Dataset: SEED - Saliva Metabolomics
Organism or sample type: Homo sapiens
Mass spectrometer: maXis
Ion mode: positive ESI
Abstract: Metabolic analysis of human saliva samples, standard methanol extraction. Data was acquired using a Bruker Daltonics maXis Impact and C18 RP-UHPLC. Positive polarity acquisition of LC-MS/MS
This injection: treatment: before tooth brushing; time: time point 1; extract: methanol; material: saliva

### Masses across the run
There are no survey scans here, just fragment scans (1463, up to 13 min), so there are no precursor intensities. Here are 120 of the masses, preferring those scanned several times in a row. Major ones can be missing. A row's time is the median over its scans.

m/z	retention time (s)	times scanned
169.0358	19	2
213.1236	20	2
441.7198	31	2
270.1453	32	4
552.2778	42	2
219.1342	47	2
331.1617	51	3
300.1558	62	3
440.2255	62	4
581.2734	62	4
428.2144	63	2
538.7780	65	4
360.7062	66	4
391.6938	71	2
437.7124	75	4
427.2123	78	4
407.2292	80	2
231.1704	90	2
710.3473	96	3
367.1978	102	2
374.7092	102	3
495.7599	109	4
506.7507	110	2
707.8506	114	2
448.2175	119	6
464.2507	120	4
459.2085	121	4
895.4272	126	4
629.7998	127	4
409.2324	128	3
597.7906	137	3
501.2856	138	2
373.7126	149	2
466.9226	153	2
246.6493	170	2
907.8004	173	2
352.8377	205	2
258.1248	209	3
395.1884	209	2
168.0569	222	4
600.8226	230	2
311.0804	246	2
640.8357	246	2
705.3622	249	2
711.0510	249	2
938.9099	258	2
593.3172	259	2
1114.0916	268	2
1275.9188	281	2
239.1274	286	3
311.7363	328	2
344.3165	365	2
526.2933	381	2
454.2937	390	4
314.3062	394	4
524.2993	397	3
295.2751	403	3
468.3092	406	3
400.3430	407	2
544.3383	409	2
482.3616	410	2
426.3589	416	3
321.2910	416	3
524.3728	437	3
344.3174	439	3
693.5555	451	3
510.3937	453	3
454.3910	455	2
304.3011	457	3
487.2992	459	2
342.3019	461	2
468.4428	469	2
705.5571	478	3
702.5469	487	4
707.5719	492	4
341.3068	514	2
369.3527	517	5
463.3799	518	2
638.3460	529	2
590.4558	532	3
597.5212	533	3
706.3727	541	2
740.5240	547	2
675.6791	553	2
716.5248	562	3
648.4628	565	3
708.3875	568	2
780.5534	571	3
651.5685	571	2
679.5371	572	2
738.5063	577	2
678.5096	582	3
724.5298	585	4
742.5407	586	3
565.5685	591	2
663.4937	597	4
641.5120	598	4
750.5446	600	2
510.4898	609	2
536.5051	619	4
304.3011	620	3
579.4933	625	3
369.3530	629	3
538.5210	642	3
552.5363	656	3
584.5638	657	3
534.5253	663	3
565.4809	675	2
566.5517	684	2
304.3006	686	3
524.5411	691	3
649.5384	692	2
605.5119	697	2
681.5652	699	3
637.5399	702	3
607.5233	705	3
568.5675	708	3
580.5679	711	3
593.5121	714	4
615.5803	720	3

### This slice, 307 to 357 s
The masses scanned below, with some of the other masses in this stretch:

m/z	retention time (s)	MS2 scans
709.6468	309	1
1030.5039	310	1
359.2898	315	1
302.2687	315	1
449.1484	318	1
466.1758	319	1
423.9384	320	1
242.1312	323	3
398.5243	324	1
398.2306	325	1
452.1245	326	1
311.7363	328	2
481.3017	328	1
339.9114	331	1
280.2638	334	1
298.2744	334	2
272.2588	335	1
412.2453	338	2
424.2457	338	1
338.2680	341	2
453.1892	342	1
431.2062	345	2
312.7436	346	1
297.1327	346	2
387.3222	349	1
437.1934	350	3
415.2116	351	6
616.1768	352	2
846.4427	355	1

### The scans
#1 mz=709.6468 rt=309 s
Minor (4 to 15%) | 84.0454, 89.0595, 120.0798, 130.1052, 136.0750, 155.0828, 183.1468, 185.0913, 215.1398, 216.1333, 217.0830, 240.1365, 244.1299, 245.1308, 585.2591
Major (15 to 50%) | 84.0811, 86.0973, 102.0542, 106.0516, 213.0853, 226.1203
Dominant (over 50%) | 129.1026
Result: Low-mass fragments fit 129.1026 C6H13N2O+, 89.0595 C4H9O2+, 86.0973 C5H12N+, 84.0811 C5H10N+, 84.0454 C4H6NO+. Commonly read as 86.0973 (leucine or isoleucine immonium), 84.0811 (lysine or pipecolate immonium), though other structures fit. No formula scored well. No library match.

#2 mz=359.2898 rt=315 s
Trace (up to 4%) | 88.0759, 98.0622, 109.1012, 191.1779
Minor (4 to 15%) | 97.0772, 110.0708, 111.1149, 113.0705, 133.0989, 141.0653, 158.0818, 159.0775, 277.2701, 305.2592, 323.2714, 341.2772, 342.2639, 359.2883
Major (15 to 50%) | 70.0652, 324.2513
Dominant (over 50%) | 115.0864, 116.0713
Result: Tentatively 3-hydroxytetradecanoyl ornithine, CCCCCCCCCCCC(O)CC(=O)NC(CCCN)C(=O)O or a related isomer (C19H38N2O4, [M+H]+). Confidence 0.68.
Peak formulas, by exact mass:
70.0652 C4H8N+
97.0772 C5H9N2+
113.0705 C5H9N2O+
115.0864 C5H11N2O+
116.0713 C5H10NO2+
141.0653 C6H9N2O2+
158.0818 C7H12NO3+
159.0775 C6H11N2O3+
305.2592 C19H33N2O+
323.2714 C19H35N2O2+
342.2639 C19H36NO4+
359.2883 C19H39N2O4+ precursor

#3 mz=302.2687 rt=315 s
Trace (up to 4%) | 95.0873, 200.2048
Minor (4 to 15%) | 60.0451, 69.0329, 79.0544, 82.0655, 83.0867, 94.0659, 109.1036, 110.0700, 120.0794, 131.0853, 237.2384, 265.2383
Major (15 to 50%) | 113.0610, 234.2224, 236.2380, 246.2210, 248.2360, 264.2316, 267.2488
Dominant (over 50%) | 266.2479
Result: Losses from the precursor: 2 H2O to 266.2479, 3 H2O to 248.2360. Low-mass fragments fit 94.0659 C6H8N+, 82.0655 C5H8N+, 60.0451 C2H6NO+. No formula scored well. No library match.

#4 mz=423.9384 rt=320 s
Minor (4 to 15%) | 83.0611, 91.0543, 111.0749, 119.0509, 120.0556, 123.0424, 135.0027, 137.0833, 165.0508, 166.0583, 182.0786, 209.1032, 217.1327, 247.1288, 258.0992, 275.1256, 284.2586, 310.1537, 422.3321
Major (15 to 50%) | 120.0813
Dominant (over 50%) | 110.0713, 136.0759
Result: Low-mass fragments fit 136.0759 C8H10NO+, 120.0813 C8H10N+, 120.0556 C6H6N3+, 110.0713 C5H8N3+, 91.0543 C7H7+, 83.0611 C4H7N2+. Commonly read as 136.0759 (tyrosine immonium), 120.0813 (phenylalanine immonium), 110.0713 (histidine immonium), though other structures fit. No formula scored well. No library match.

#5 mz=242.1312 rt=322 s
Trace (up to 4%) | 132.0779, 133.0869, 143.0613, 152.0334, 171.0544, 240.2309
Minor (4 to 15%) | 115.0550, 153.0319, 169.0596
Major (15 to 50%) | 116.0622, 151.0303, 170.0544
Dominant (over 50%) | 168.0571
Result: threo-Dihydrobupropion, CC(NC(C)(C)C)C(O)c1cccc(Cl)c1 or a close isomer (C13H20ClNO, [M+H]+). Confidence 0.91. Class: Benzene and substituted derivatives.
Peak formulas, by exact mass:
115.0550 C9H7+
116.0622 C9H8+•
168.0571 C9H11ClN+
Chance of each structure for C13H20ClNO [M+H]+:
threo-Dihydrobupropion, CC(NC(C)(C)C)C(O)c1cccc(Cl)c1 46%
not listed 54%

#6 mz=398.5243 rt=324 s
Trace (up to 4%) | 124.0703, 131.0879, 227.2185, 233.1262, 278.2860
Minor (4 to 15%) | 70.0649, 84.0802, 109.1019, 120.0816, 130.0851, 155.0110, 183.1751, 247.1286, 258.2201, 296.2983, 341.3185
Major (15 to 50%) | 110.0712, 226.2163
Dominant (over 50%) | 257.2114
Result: Low-mass fragments fit 110.0712 C5H8N3+, 109.1019 C8H13+, 70.0649 C4H8N+. Commonly read as 110.0712 (histidine immonium), though other structures fit. No formula scored well. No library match.

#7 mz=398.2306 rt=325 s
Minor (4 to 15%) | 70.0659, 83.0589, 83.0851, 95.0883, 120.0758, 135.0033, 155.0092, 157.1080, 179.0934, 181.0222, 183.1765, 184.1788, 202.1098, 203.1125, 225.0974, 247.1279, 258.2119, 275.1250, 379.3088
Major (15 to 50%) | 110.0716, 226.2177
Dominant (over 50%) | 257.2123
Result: LPE 12:0, C17H36NO7P, [M+H]+; lysophosphatidylethanolamine by its class-specific fragments.
Peak formulas, by exact mass:
70.0659 C4H8N+
83.0851 C6H11+
226.2177 C14H28NO+
257.2123 C15H29O3+
275.1250 C9H24O7P+

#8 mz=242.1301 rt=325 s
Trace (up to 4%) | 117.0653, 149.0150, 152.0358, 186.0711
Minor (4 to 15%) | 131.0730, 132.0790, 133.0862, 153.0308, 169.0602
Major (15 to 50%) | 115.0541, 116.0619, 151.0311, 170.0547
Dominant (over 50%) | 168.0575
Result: threo-Dihydrobupropion, CC(NC(C)(C)C)C(O)c1cccc(Cl)c1 or a close isomer (C13H20ClNO, [M+H]+). Confidence 0.91.
Peak formulas, by exact mass:
115.0541 C9H7+
116.0619 C9H8+•
168.0575 C9H11ClN+
Chance of each structure for C13H20ClNO [M+H]+:
threo-Dihydrobupropion, CC(NC(C)(C)C)C(O)c1cccc(Cl)c1 46%
not listed 54%

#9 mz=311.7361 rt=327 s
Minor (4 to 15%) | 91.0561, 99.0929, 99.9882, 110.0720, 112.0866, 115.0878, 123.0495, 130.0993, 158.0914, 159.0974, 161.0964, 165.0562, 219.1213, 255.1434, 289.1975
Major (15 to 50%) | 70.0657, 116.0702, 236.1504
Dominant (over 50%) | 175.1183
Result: Low-mass fragments fit 70.0657 C4H8N+. Commonly read as 70.0657 (proline immonium), though other structures fit. No formula scored well. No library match.

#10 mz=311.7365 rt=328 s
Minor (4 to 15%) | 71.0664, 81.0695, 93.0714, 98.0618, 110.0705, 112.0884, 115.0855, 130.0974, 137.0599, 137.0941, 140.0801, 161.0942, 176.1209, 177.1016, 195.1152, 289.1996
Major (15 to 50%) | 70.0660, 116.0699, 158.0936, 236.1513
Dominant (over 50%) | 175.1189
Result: Low-mass fragments fit 70.0660 C4H8N+. Commonly read as 70.0660 (proline immonium), though other structures fit. No formula scored well. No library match.

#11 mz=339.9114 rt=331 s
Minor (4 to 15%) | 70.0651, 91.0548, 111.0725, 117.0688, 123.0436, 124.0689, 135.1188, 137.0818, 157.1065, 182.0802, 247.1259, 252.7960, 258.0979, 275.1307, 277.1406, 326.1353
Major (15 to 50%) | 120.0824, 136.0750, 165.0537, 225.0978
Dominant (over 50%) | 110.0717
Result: Low-mass fragments fit 91.0548 C7H7+, 70.0651 C4H8N+. No formula scored well. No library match.

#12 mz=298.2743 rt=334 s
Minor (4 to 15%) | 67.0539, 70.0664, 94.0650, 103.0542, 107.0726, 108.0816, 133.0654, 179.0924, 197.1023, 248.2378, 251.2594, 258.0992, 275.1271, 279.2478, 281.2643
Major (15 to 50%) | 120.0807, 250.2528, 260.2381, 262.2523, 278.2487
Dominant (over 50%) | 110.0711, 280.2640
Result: Ion formula C18H36NO2+; adduct and structure open. Confidence 0.91.
Peak formulas, by exact mass:
67.0539 C5H7+
94.0650 C6H8N+
103.0542 C8H7+
108.0816 C7H10N+
120.0807 C8H10N+
248.2378 C17H30N+
250.2528 C17H32N+
280.2640 C18H34NO+

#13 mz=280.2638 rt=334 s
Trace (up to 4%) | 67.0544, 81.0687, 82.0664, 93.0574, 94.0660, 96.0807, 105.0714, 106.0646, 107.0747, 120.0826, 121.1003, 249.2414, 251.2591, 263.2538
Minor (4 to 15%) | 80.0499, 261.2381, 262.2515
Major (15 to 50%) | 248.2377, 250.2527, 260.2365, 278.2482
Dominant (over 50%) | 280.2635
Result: Ion formula probably C18H34NO+. This ion alone may not settle the call.

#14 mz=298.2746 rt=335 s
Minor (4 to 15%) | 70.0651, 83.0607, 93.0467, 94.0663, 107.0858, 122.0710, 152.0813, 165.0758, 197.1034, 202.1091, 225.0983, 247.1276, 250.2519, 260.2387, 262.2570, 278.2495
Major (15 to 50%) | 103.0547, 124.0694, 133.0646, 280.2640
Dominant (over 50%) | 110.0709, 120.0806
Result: Ion formula C18H36NO2+; adduct and structure open. Much of the strong signal is not assigned to this ion.

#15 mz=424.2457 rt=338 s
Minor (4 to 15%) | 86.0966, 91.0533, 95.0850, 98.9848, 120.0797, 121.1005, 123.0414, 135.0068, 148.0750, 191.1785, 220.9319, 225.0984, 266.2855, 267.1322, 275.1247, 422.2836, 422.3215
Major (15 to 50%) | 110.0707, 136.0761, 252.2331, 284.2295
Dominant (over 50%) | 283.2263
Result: Likely the lipid LPE 14:1 (C19H38NO7P, [M+H]+). Confidence 0.73.
Peak formulas, by exact mass:
86.0966 C5H12N+
95.0850 C7H11+
98.9848 H4O4P+
136.0761 C8H10NO+
252.2331 C16H30NO+
266.2855 C18H36N+
283.2263 C17H31O3+

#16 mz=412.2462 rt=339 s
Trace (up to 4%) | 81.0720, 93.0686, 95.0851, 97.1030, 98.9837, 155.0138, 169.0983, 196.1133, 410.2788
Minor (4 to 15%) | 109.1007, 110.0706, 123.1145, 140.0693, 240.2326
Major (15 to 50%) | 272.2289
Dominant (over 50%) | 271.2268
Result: LPE 13:0, C18H38NO7P, [M+H]+; lysophosphatidylethanolamine by its class-specific fragments.
Peak formulas, by exact mass:
109.1007 C8H13+
240.2326 C15H30NO+
271.2268 C16H31O3+

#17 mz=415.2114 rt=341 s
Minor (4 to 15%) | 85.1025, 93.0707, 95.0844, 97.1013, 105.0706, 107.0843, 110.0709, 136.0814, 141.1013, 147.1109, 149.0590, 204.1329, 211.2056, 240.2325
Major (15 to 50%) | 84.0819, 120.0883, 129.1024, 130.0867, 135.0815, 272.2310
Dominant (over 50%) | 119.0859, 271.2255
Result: Low-mass fragments fit 135.0815 C9H11O+, 130.0867 C6H12NO2+, 129.1024 C6H13N2O+, 119.0859 C9H11+, 110.0709 C5H8N3+, 105.0706 C8H9+, 93.0707 C7H9+. No formula scored well. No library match.

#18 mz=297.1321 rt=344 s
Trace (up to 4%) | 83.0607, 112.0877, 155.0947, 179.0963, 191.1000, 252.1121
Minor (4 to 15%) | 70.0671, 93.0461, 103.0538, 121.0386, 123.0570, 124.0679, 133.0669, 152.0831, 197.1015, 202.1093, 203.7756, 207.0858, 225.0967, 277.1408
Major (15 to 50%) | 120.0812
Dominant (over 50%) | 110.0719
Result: Low-mass fragments fit 120.0812 C8H10N+, 103.0538 C8H7+. Commonly read as 120.0812 (phenylalanine immonium), though other structures fit. No formula scored well. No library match.

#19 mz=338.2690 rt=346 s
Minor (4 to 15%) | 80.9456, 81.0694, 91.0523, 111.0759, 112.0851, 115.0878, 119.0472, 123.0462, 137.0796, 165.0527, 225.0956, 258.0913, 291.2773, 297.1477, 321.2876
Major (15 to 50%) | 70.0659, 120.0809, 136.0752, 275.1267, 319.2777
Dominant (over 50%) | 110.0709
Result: Ion formula probably C20H36NO3+. Much of the strong signal is not assigned to this ion.

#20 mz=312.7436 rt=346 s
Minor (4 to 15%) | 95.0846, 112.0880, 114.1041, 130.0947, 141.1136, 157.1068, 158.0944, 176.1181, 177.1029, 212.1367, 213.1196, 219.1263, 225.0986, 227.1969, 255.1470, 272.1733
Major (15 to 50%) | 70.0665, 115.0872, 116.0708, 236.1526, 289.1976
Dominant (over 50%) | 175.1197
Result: No formula scored well. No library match.

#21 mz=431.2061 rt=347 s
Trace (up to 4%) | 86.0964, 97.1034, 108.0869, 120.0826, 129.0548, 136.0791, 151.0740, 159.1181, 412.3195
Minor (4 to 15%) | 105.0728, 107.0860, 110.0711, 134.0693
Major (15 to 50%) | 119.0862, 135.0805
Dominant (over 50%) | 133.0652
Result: Ion formula probably C24H31O7+. Confidence 0.58.
Peak formulas, by exact mass:
107.0860 C8H11+
119.0862 C9H11+
133.0652 C9H9O+
135.0805 C9H11O+

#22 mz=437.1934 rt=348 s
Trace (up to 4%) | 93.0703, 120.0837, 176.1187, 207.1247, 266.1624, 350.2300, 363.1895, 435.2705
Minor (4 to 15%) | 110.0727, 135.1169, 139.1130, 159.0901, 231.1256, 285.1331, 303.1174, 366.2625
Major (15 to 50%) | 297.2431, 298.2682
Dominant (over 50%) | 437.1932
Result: Ion formula probably C24H30NaO6+. A better scan would help confirm this.

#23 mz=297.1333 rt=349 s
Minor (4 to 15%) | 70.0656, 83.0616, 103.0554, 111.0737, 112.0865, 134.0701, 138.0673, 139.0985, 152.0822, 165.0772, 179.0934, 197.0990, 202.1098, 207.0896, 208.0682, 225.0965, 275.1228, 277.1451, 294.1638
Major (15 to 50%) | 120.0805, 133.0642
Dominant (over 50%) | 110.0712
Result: Low-mass fragments fit 152.0822 C7H10N3O+, 120.0805 C8H10N+, 112.0865 C5H10N3+, 110.0712 C5H8N3+, 70.0656 C4H8N+. Commonly read as 120.0805 (phenylalanine immonium), 110.0712 (histidine immonium), though other structures fit. No formula scored well. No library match.

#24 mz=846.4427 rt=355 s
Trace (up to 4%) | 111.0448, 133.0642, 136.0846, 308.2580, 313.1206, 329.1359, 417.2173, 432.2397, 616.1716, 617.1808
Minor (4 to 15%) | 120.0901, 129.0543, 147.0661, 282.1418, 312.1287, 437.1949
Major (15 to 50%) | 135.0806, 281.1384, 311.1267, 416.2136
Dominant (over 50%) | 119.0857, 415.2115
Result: Ion formula probably C48H64NO12+. This ion alone may not settle the call. Confidence 0.57.
Peak formulas, by exact mass:
119.0857 C9H11+
129.0543 C6H9O3+
135.0806 C9H11O+
147.0661 C6H11O4+
281.1384 C15H21O5+
415.2115 C24H31O6+

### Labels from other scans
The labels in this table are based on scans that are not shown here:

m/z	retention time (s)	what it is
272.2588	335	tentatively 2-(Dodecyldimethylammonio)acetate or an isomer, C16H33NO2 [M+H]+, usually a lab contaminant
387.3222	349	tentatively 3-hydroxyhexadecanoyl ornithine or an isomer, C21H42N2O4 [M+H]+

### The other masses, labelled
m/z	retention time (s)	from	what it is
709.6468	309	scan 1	not assigned
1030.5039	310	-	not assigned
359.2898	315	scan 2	tentatively 3-hydroxytetradecanoyl ornithine or an isomer, C19H38N2O4 [M+H]+
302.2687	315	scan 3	not assigned
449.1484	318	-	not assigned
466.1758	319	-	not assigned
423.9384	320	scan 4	not assigned
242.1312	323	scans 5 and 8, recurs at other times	threo-Dihydrobupropion or an isomer, C13H20ClNO [M+H]+ (perhaps background, or a peak's tail)
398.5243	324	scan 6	not assigned
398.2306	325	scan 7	LPE 12:0, C17H36NO7P [M+H]+
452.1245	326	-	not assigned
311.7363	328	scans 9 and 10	not assigned
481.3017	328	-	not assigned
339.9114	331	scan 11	not assigned
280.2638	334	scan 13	tentatively C18H34NO+
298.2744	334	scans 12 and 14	C18H36NO2+
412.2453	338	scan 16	LPE 13:0, C18H38NO7P [M+H]+
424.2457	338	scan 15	likely LPE 14:1, C19H38NO7P [M+H]+
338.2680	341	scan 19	tentatively C20H36NO3+ (the spectrum may be mixed)
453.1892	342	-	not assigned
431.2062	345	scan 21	tentatively C24H31O7+
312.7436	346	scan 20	not assigned
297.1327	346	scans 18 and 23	not assigned
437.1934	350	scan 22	tentatively C24H30NaO6+
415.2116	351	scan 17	not assigned
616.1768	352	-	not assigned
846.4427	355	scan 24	tentatively C48H64NO12+